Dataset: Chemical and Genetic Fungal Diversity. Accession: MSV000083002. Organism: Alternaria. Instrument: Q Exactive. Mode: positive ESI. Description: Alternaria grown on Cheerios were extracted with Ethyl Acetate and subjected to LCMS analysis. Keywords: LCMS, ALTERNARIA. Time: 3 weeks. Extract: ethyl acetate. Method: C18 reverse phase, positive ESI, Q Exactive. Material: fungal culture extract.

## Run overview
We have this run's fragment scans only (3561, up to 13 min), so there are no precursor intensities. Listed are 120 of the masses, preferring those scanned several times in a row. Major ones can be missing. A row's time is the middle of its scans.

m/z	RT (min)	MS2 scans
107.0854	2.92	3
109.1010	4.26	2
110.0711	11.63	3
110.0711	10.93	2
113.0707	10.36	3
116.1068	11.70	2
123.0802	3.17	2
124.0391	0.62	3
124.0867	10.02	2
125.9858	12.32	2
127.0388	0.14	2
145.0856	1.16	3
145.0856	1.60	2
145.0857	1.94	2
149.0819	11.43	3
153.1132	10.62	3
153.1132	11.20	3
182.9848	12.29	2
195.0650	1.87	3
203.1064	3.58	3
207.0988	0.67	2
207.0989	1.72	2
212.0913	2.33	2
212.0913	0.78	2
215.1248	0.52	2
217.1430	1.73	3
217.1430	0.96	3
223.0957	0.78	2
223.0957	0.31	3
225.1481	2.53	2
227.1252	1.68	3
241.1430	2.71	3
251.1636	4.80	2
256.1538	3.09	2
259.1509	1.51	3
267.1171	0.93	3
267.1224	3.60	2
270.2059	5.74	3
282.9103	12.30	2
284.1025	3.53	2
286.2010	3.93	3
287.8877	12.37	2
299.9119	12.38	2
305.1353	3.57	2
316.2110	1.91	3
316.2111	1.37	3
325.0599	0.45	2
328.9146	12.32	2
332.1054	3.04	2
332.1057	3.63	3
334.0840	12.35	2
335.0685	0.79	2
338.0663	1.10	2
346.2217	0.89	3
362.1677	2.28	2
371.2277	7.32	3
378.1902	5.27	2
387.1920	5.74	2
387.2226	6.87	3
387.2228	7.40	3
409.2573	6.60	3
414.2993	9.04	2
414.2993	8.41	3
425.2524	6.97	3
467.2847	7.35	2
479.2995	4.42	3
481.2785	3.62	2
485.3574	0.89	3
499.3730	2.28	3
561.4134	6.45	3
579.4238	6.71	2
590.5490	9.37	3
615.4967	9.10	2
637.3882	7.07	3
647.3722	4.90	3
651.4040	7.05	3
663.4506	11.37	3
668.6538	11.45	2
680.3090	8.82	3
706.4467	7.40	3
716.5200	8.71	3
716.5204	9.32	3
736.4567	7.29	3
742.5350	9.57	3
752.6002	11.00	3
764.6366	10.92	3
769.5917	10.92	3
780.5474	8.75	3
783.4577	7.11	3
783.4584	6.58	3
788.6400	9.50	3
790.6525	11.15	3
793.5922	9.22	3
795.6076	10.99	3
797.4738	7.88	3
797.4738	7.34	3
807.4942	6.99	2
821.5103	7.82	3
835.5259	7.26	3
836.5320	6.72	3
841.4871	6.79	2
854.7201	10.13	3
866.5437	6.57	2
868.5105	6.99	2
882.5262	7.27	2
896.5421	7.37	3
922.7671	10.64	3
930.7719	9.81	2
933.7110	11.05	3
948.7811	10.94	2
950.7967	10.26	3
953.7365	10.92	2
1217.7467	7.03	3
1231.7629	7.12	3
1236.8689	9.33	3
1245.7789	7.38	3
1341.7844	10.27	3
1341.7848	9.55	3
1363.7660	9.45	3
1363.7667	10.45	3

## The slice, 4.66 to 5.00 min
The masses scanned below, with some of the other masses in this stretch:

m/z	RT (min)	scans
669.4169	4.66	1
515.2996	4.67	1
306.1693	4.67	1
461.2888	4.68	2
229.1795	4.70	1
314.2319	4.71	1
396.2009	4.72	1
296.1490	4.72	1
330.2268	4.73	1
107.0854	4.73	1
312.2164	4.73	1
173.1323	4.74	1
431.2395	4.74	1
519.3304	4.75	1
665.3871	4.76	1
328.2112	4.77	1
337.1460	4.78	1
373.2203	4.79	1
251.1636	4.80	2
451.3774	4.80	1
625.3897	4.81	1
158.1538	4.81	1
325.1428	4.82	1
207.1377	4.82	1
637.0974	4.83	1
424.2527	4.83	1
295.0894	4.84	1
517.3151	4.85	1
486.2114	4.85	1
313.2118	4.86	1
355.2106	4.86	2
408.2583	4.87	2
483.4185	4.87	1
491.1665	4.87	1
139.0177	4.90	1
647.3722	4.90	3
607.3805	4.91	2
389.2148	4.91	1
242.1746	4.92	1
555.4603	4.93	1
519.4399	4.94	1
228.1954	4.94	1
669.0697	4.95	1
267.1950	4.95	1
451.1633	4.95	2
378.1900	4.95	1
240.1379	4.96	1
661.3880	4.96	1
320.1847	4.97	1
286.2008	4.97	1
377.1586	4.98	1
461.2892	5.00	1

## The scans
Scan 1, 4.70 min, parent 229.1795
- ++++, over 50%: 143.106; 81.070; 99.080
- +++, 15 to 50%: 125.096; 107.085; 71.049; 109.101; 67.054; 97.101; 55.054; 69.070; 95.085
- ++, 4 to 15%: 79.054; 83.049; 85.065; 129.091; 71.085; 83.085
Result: Likely formula C13H24O3 ([M+H]+, ion C13H25O3+). Estimated probability 0.83.
Fragment ions: 55.054 C4H7+ | 67.054 C5H7+ | 69.070 C5H9+ | 71.049 C4H7O+ | 71.085 C5H11+ | 79.054 C6H7+ | 81.070 C6H9+ | 83.049 C5H7O+ | 83.085 C6H11+ | 85.065 C5H9O+ | 95.085 C7H11+ | 97.101 C7H13+ | 99.080 C6H11O+ | 107.085 C8H11+ | 109.101 C8H13+ | 125.096 C8H13O+ | 129.091 C7H13O2+ | 143.106 C8H15O2+ (C5H10O lost)

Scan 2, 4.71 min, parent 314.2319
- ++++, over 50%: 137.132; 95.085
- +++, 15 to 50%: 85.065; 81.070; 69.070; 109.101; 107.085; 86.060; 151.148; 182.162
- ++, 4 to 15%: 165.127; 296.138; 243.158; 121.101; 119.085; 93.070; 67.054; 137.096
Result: Ion formula C17H32NO4+; adduct and structure open. Estimated probability 1.00.
Fragment ions: 67.054 C5H7+ | 69.070 C5H9+ | 81.070 C6H9+ | 85.065 C5H9O+ | 86.060 C4H8NO+ | 93.070 C7H9+ | 95.085 C7H11+ | 107.085 C8H11+ | 109.101 C8H13+ | 119.085 C9H11+ | 137.096 C9H13O+ | 137.132 C10H17+ | 151.148 C11H19+ | 165.127 C11H17O+ | 243.158 C13H23O4+ (C4H9N lost)

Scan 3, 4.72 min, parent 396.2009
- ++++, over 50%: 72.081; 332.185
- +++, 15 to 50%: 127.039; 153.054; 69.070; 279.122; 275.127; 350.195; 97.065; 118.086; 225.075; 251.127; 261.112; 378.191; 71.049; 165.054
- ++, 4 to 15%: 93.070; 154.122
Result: Likely formula C20H29NO7 ([M+H]+, ion C20H30NO7+). Estimated probability 0.84. Class: Carboxylic acids and derivatives.
Fragment ions: 69.070 C5H9+ | 71.049 C4H7O+ | 72.081 C4H10N+ | 93.070 C7H9+ | 97.065 C6H9O+ | 118.086 C5H12NO2+ | 127.039 C6H7O3+ | 153.054 C8H9O3+ | 154.122 C9H16NO+ | 165.054 C9H9O3+ | 225.075 C11H13O5+ | 251.127 C14H19O4+ | 261.112 C15H17O4+ | 275.127 C16H19O4+ | 279.122 C15H19O5+ | 332.185 C19H26NO4+ (CH2O2 + H2O lost) | 350.195 C19H28NO5+ (CH2O2 lost) | 378.191 C20H28NO6+ (H2O lost)

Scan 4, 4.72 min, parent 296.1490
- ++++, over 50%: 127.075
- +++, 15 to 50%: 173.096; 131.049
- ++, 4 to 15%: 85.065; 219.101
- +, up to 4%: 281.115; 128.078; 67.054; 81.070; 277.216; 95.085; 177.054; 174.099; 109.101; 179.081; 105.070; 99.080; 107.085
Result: Likely formula C15H18O5 ([M+NH4]+, ion C15H22NO5+). Estimated probability 0.96.
Fragment ions: 85.065 C5H9O+ | 127.075 C7H11O2+ | 131.049 C9H7O+ | 173.096 C12H13O+ | 219.101 C13H15O3+ (C2H7NO2 lost)

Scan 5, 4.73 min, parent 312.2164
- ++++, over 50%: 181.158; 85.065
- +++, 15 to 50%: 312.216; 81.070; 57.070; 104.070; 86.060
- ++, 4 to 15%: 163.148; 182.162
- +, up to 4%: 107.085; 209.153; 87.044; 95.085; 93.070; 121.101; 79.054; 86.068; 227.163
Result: Likely formula C17H29NO4 ([M+H]+, ion C17H30NO4+). Estimated probability 0.95.
Fragment ions: 57.070 C4H9+ | 81.070 C6H9+ | 85.065 C5H9O+ | 86.060 C4H8NO+ | 104.070 C4H10NO2+ | 163.148 C12H19+ | 181.158 C12H21O+ | 312.216 precursor

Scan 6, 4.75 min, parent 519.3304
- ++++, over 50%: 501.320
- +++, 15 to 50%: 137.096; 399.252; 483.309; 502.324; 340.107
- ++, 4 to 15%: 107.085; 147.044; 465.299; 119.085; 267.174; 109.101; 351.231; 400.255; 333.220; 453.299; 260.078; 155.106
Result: Likely formula C30H46O7 ([M+H]+, ion C30H47O7+). Estimated probability 0.76.
Fragment ions: 107.085 C8H11+ | 109.101 C8H13+ | 119.085 C9H11+ | 137.096 C9H13O+ | 147.044 C9H7O2+ | 155.106 C9H15O2+ | 267.174 C19H23O+ | 399.252 C25H35O4+ | 453.299 C29H41O4+ | 465.299 C30H41O4+ (3 H2O lost) | 483.309 C30H43O5+ (2 H2O lost) | 501.320 C30H45O6+ (H2O lost)

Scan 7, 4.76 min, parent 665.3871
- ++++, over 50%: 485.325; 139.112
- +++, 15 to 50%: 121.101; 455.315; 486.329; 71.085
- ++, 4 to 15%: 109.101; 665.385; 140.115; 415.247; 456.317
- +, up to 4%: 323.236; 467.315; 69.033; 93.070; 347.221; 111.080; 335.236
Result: Likely formula C36H56O11 ([M+H]+, ion C36H57O11+). Estimated probability 0.81.
Fragment ions: 71.085 C5H11+ | 109.101 C8H13+ | 139.112 C9H15O+ | 415.247 C25H35O5+ | 455.315 C29H43O4+ | 485.325 C30H45O5+ | 665.385 precursor

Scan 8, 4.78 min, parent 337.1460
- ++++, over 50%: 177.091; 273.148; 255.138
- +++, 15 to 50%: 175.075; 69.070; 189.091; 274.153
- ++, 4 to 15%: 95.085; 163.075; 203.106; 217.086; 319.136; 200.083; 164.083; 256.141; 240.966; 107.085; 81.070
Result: The ion is best explained as C18H25O4S+.
Fragment ions: 69.070 C5H9+ | 81.070 C6H9+ | 95.085 C7H11+ | 107.085 C8H11+ | 163.075 C10H11O2+ | 175.075 C11H11O2+ | 177.091 C11H13O2+ | 189.091 C12H13O2+ | 200.083 C13H12O2+• | 203.106 C13H15O2+ | 217.086 C13H13O3+ | 255.138 C17H19O2+ | 273.148 C17H21O3+ (CH4OS lost) | 319.136 C18H23O3S+ (H2O lost)

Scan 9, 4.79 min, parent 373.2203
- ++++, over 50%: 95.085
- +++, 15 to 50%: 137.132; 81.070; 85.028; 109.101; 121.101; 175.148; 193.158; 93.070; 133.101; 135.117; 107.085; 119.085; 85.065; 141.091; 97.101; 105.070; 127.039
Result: Ion formula probably C19H33O7+. Estimated probability 0.88.
Fragment ions: 81.070 C6H9+ | 85.028 C4H5O2+ | 85.065 C5H9O+ | 93.070 C7H9+ | 95.085 C7H11+ | 97.101 C7H13+ | 105.070 C8H9+ | 107.085 C8H11+ | 109.101 C8H13+ | 119.085 C9H11+ | 127.039 C6H7O3+ | 133.101 C10H13+ | 135.117 C10H15+ | 137.132 C10H17+ | 141.091 C8H13O2+ | 175.148 C13H19+ | 193.158 C13H21O+

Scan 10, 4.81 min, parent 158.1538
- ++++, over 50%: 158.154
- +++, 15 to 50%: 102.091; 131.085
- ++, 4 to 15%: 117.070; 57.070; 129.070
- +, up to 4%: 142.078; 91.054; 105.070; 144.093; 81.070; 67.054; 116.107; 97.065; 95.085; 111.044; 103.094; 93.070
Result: Ion formula C9H20NO+; adduct and structure open. A better scan would help confirm this.

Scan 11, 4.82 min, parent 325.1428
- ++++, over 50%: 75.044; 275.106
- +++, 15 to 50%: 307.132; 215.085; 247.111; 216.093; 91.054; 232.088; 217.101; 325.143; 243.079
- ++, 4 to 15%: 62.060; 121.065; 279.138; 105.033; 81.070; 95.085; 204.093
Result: Ion formula C20H21O4+; adduct and structure open. Estimated probability 0.99.
Fragment ions: 75.044 C3H7O2+ | 81.070 C6H9+ | 91.054 C7H7+ | 95.085 C7H11+ | 105.033 C7H5O+ | 121.065 C8H9O+ | 215.085 C17H11+ | 216.093 C17H12+• | 217.101 C17H13+ | 232.088 C17H12O+• | 243.079 C18H11O+ | 247.111 C18H15O+ (C2H6O3 lost) | 275.106 C19H15O2+ | 279.138 C19H19O2+ (CH2O2 lost) | 307.132 C20H19O3+ (H2O lost) | 325.143 precursor

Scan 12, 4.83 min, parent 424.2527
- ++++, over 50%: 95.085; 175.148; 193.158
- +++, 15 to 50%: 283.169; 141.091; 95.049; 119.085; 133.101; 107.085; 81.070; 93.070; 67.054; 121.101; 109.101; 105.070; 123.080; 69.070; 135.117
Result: Formula candidates: C19H38NO9+ 0.81. Top candidate: [M+NH4]+ of C19H34O9. Under C19H38NO9+: assigned ions: 193.158 C13H21O+, 175.148 C13H19+, 141.091 C8H13O2+, 135.117 C10H15+, 133.101 C10H13+, 123.080 C8H11O+, 119.085 C9H11+, 109.101 C8H13+, 107.085 C8H11+, 105.070 C8H9+, 95.085 C7H11+, 95.049 C6H7O+, 93.070 C7H9+, 81.070 C6H9+, 69.070 C5H9+, 67.054 C5H7+.

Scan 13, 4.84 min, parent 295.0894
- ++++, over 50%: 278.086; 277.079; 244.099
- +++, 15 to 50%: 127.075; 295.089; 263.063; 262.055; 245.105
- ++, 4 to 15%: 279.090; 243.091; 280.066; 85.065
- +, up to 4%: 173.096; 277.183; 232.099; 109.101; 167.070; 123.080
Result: Likely formula C17H14N2OS ([M+H]+, ion C17H15N2OS+). Estimated probability 0.96.
Fragment ions: 85.065 C5H9O+ | 243.091 C17H11N2+ | 244.099 C17H12N2+• | 262.055 C16H10N2S+• | 263.063 C16H11N2S+ (CH4O lost) | 277.079 C17H13N2S+ (H2O lost) | 278.086 C17H14N2S+• | 295.089 precursor

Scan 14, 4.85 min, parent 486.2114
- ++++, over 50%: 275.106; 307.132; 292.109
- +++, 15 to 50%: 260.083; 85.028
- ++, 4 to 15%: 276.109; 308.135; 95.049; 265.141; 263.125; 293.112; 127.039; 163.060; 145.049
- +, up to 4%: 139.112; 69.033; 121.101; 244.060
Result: Likely formula C26H28O8 ([M+NH4]+, ion C26H32NO8+). Estimated probability 0.99.
Fragment ions: 85.028 C4H5O2+ | 95.049 C6H7O+ | 127.039 C6H7O3+ | 145.049 C6H9O4+ | 163.060 C6H11O5+ | 260.083 C18H12O2+• | 275.106 C19H15O2+ | 292.109 C19H16O3+• | 307.132 C20H19O3+
Ranked candidates for C26H28O8 [M+NH4]+: Cucurbitarin C, COc1cc(-c2ccccc2)c(OC2OC(CO)C(O)C(O)C2O)c(OC)c1-c1ccccc1, p=14% | other, p=86%

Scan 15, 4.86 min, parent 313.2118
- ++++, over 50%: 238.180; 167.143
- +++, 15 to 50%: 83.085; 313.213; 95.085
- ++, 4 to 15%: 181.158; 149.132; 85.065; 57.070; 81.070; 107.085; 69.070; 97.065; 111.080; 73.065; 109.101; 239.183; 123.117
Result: Ion formula C16H29N2O4+; adduct and structure open. Estimated probability 0.97. Class: Carboxylic acids and derivatives.
Fragment ions: 57.070 C4H9+ | 69.070 C5H9+ | 73.065 C4H9O+ | 81.070 C6H9+ | 83.085 C6H11+ | 85.065 C5H9O+ | 95.085 C7H11+ | 97.065 C6H9O+ | 107.085 C8H11+ | 109.101 C8H13+ | 111.080 C7H11O+ | 123.117 C9H15+ | 149.132 C11H17+ | 167.143 C11H19O+ | 181.158 C12H21O+ | 238.180 C14H24NO2+ (C2H5NO2 lost) | 313.213 precursor

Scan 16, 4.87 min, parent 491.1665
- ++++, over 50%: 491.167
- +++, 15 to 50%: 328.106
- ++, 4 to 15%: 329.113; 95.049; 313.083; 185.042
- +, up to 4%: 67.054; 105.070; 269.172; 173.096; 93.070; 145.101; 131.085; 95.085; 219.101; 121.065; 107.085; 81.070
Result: Appears at about the same time as scan 14, and the two masses fit one molecule, C26H28O8, as [M+NH4]+ there and [M+Na]+ here. The ion is then C26H28NaO8+.
Fragment ions: 67.054 C5H7+ | 81.070 C6H9+ | 93.070 C7H9+ | 95.049 C6H7O+ | 95.085 C7H11+ | 105.070 C8H9+ | 107.085 C8H11+ | 121.065 C8H9O+ | 131.085 C10H11+ | 145.101 C11H13+ | 173.096 C12H13O+ | 185.042 C6H10NaO5+ | 219.101 C13H15O3+ | 313.083 C19H14NaO3+ | 328.106 C20H17NaO3+• | 329.113 C20H18NaO3+ | 491.167 precursor
Ranked candidates for C26H28O8 [M+Na]+: Cucurbitarin C, COc1cc(-c2ccccc2)c(OC2OC(CO)C(O)C(O)C2O)c(OC)c1-c1ccccc1, p=10% | other, p=90%

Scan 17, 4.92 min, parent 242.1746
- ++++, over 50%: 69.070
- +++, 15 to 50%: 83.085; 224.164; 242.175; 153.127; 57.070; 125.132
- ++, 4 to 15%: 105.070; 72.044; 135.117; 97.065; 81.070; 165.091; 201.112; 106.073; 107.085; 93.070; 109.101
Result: Likely formula C13H23NO3 ([M+H]+, ion C13H24NO3+). Estimated probability 0.72.
Fragment ions: 57.070 C4H9+ | 69.070 C5H9+ | 72.044 C3H6NO+ | 81.070 C6H9+ | 83.085 C6H11+ | 93.070 C7H9+ | 97.065 C6H9O+ | 105.070 C8H9+ | 107.085 C8H11+ | 109.101 C8H13+ | 125.132 C9H17+ | 135.117 C10H15+ | 153.127 C10H17O+ (C3H7NO2 lost) | 165.091 C10H13O2+ | 224.164 C13H22NO2+ (H2O lost) | 242.175 precursor

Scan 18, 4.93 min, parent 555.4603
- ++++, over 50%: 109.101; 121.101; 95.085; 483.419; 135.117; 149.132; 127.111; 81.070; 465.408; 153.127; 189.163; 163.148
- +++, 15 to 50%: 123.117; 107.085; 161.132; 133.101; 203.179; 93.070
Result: Best formula C33H62O6 as [M+H]+; not identified further.
Fragment ions: 81.070 C6H9+ | 93.070 C7H9+ | 95.085 C7H11+ | 107.085 C8H11+ | 109.101 C8H13+ | 123.117 C9H15+ | 127.111 C8H15O+ | 133.101 C10H13+ | 135.117 C10H15+ | 149.132 C11H17+ | 153.127 C10H17O+ | 161.132 C12H17+ | 163.148 C12H19+ | 189.163 C14H21+ | 203.179 C15H23+ | 465.408 C33H53O+ | 483.419 C33H55O2+

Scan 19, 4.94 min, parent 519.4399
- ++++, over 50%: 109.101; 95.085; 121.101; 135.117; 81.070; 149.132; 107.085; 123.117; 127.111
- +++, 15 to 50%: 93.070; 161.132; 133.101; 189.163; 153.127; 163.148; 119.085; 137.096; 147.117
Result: Level 3: related to the [M+H]+ ion of Panaxadiol, CC1(C)CCCC(C)(C2CCC3(C)C2C(O)CC2C4(C)CCC(O)C(C)(C)C4CCC23C)O1, with +C3H6O (+58.0419 Da). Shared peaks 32, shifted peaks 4. Formula C33H58O4, [M+H]+. The link is tentative.
Fragment ions: 81.070 C6H9+ | 93.070 C7H9+ | 95.085 C7H11+ | 107.085 C8H11+ | 109.101 C8H13+ | 119.085 C9H11+ | 123.117 C9H15+ | 127.111 C8H15O+ | 133.101 C10H13+ | 135.117 C10H15+ | 137.096 C9H13O+ | 147.117 C11H15+ | 149.132 C11H17+ | 153.127 C10H17O+ | 161.132 C12H17+ | 163.148 C12H19+ | 189.163 C14H21+

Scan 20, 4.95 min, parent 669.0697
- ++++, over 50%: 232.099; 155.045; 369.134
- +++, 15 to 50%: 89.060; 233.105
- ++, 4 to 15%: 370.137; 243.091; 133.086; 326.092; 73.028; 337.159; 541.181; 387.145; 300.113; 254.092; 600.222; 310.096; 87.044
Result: Small ions: 155.045 C6H7N2O3+, 133.086 C6H13O3+, 89.060 C4H9O2+, 87.044 C4H7O2+, 73.028 C3H5O2+. Often a marker: 89.060 (polyethylene glycol unit); isomers are possible.

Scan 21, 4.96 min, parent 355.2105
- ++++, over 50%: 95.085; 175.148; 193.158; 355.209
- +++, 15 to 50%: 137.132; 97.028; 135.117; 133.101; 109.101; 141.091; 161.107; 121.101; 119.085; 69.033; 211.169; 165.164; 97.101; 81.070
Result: Ion formula C19H31O6+; adduct and structure open. Estimated probability 0.99.
Fragment ions: 69.033 C4H5O+ | 81.070 C6H9+ | 95.085 C7H11+ | 97.028 C5H5O2+ | 97.101 C7H13+ | 109.101 C8H13+ | 119.085 C9H11+ | 133.101 C10H13+ | 135.117 C10H15+ | 137.132 C10H17+ | 141.091 C8H13O2+ | 165.164 C12H21+ | 175.148 C13H19+ | 193.158 C13H21O+ | 211.169 C13H23O2+ | 355.209 precursor

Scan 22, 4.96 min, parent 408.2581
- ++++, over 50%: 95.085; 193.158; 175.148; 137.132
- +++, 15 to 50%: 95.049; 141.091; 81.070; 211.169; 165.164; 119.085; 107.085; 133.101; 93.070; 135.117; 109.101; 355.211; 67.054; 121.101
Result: Likely formula C19H34O8 ([M+NH4]+, ion C19H38NO8+). Estimated probability 0.99.
Fragment ions: 67.054 C5H7+ | 81.070 C6H9+ | 93.070 C7H9+ | 95.049 C6H7O+ | 95.085 C7H11+ | 107.085 C8H11+ | 109.101 C8H13+ | 119.085 C9H11+ | 133.101 C10H13+ | 135.117 C10H15+ | 137.132 C10H17+ | 141.091 C8H13O2+ | 165.164 C12H21+ | 175.148 C13H19+ | 193.158 C13H21O+ | 211.169 C13H23O2+ | 355.211 C19H31O6+ (2 H2O + NH3 lost)

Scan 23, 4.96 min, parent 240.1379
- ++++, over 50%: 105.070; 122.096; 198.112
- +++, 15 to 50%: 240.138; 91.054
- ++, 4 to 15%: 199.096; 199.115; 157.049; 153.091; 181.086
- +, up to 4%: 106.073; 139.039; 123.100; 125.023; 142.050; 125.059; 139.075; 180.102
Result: Likely formula C16H17NO ([M+H]+, ion C16H18NO+). Estimated probability 0.96.
Fragment ions: 91.054 C7H7+ | 105.070 C8H9+ | 122.096 C8H12N+ | 240.138 precursor
Ranked candidates for C16H17NO [M+H]+: 2-phenyl-N-(2-phenylethyl)acetamide, O=C(Cc1ccccc1)NCCc1ccccc1, p=13% | other, p=87%

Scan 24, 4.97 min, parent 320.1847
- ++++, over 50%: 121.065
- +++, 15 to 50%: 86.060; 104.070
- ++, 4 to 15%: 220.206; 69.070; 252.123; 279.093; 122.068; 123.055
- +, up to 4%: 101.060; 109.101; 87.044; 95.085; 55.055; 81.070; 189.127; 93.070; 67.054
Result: Likely formula C18H25NO4 ([M+H]+, ion C18H26NO4+). Estimated probability 0.96.
Fragment ions: 69.070 C5H9+ | 86.060 C4H8NO+ | 104.070 C4H10NO2+ | 121.065 C8H9O+ | 220.206 C15H26N+ (C3O4 lost) | 252.123 C13H18NO4+ (C5H8 lost)

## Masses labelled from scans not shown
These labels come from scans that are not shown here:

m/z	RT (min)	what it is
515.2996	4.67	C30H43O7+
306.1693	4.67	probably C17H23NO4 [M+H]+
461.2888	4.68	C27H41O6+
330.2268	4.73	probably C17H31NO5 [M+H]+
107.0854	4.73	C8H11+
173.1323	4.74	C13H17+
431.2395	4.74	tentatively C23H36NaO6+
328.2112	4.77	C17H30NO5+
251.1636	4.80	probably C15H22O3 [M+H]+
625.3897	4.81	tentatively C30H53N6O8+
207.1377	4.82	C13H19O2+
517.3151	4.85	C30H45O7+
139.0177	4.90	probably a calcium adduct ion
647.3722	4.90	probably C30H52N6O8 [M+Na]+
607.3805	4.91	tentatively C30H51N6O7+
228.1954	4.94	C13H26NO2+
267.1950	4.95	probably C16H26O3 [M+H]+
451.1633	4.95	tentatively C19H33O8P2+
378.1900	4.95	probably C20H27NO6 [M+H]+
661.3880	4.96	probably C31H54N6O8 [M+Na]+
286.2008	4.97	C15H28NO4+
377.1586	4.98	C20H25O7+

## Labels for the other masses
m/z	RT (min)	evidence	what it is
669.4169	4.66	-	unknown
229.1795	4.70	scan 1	probably C13H24O3 [M+H]+
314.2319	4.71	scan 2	C17H32NO4+
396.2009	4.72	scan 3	probably C20H29NO7 [M+H]+
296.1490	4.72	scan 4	probably C15H18O5 [M+NH4]+
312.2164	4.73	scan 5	probably C17H29NO4 [M+H]+
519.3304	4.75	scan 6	probably C30H46O7 [M+H]+
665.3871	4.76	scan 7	probably C36H56O11 [M+H]+
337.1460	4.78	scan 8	C18H25O4S+
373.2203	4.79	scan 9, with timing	probably [M+H-H2O]+ of the molecule that gives 408.2583 (C19H34O8)
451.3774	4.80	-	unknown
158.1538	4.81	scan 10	probably C9H20NO+
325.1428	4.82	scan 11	C20H21O4+
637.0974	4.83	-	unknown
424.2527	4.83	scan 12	unknown
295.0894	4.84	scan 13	probably C17H14N2OS [M+H]+
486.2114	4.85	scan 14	probably C26H28O8 [M+NH4]+
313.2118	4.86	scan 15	C16H29N2O4+
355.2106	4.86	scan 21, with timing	probably [M+H-2H2O]+ of the molecule that gives 408.2583 (C19H34O8)
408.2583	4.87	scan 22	probably C19H34O8 [M+NH4]+
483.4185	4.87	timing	probably [M+H-2H2O]+ of the molecule that gives 519.4399 (C33H58O4)
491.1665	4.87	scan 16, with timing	probably [M+Na]+ of the molecule that gives 486.2114 (C26H28O8)
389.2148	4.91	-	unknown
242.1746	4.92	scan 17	probably C13H23NO3 [M+H]+
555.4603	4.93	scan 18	probably C33H62O6 [M+H]+
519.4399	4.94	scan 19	probably C33H58O4 [M+H]+
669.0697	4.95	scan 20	unknown
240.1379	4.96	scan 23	probably C16H17NO [M+H]+
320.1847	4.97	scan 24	probably C18H25NO4 [M+H]+
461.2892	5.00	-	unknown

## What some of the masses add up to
- At 4.85 min, 2 masses probably come from one molecule, C26H28O8: 486.2114 [M+NH4]+ and 491.1665 [M+Na]+.
- At 4.87 min, 3 masses probably come from one molecule, C19H34O8: 408.2583 [M+NH4]+, 373.2203 [M+H-H2O]+ and 355.2106 [M+H-2H2O]+.
- At 4.94 min, 2 masses probably come from one molecule, C33H58O4: 519.4399 [M+H]+ and 483.4185 [M+H-2H2O]+.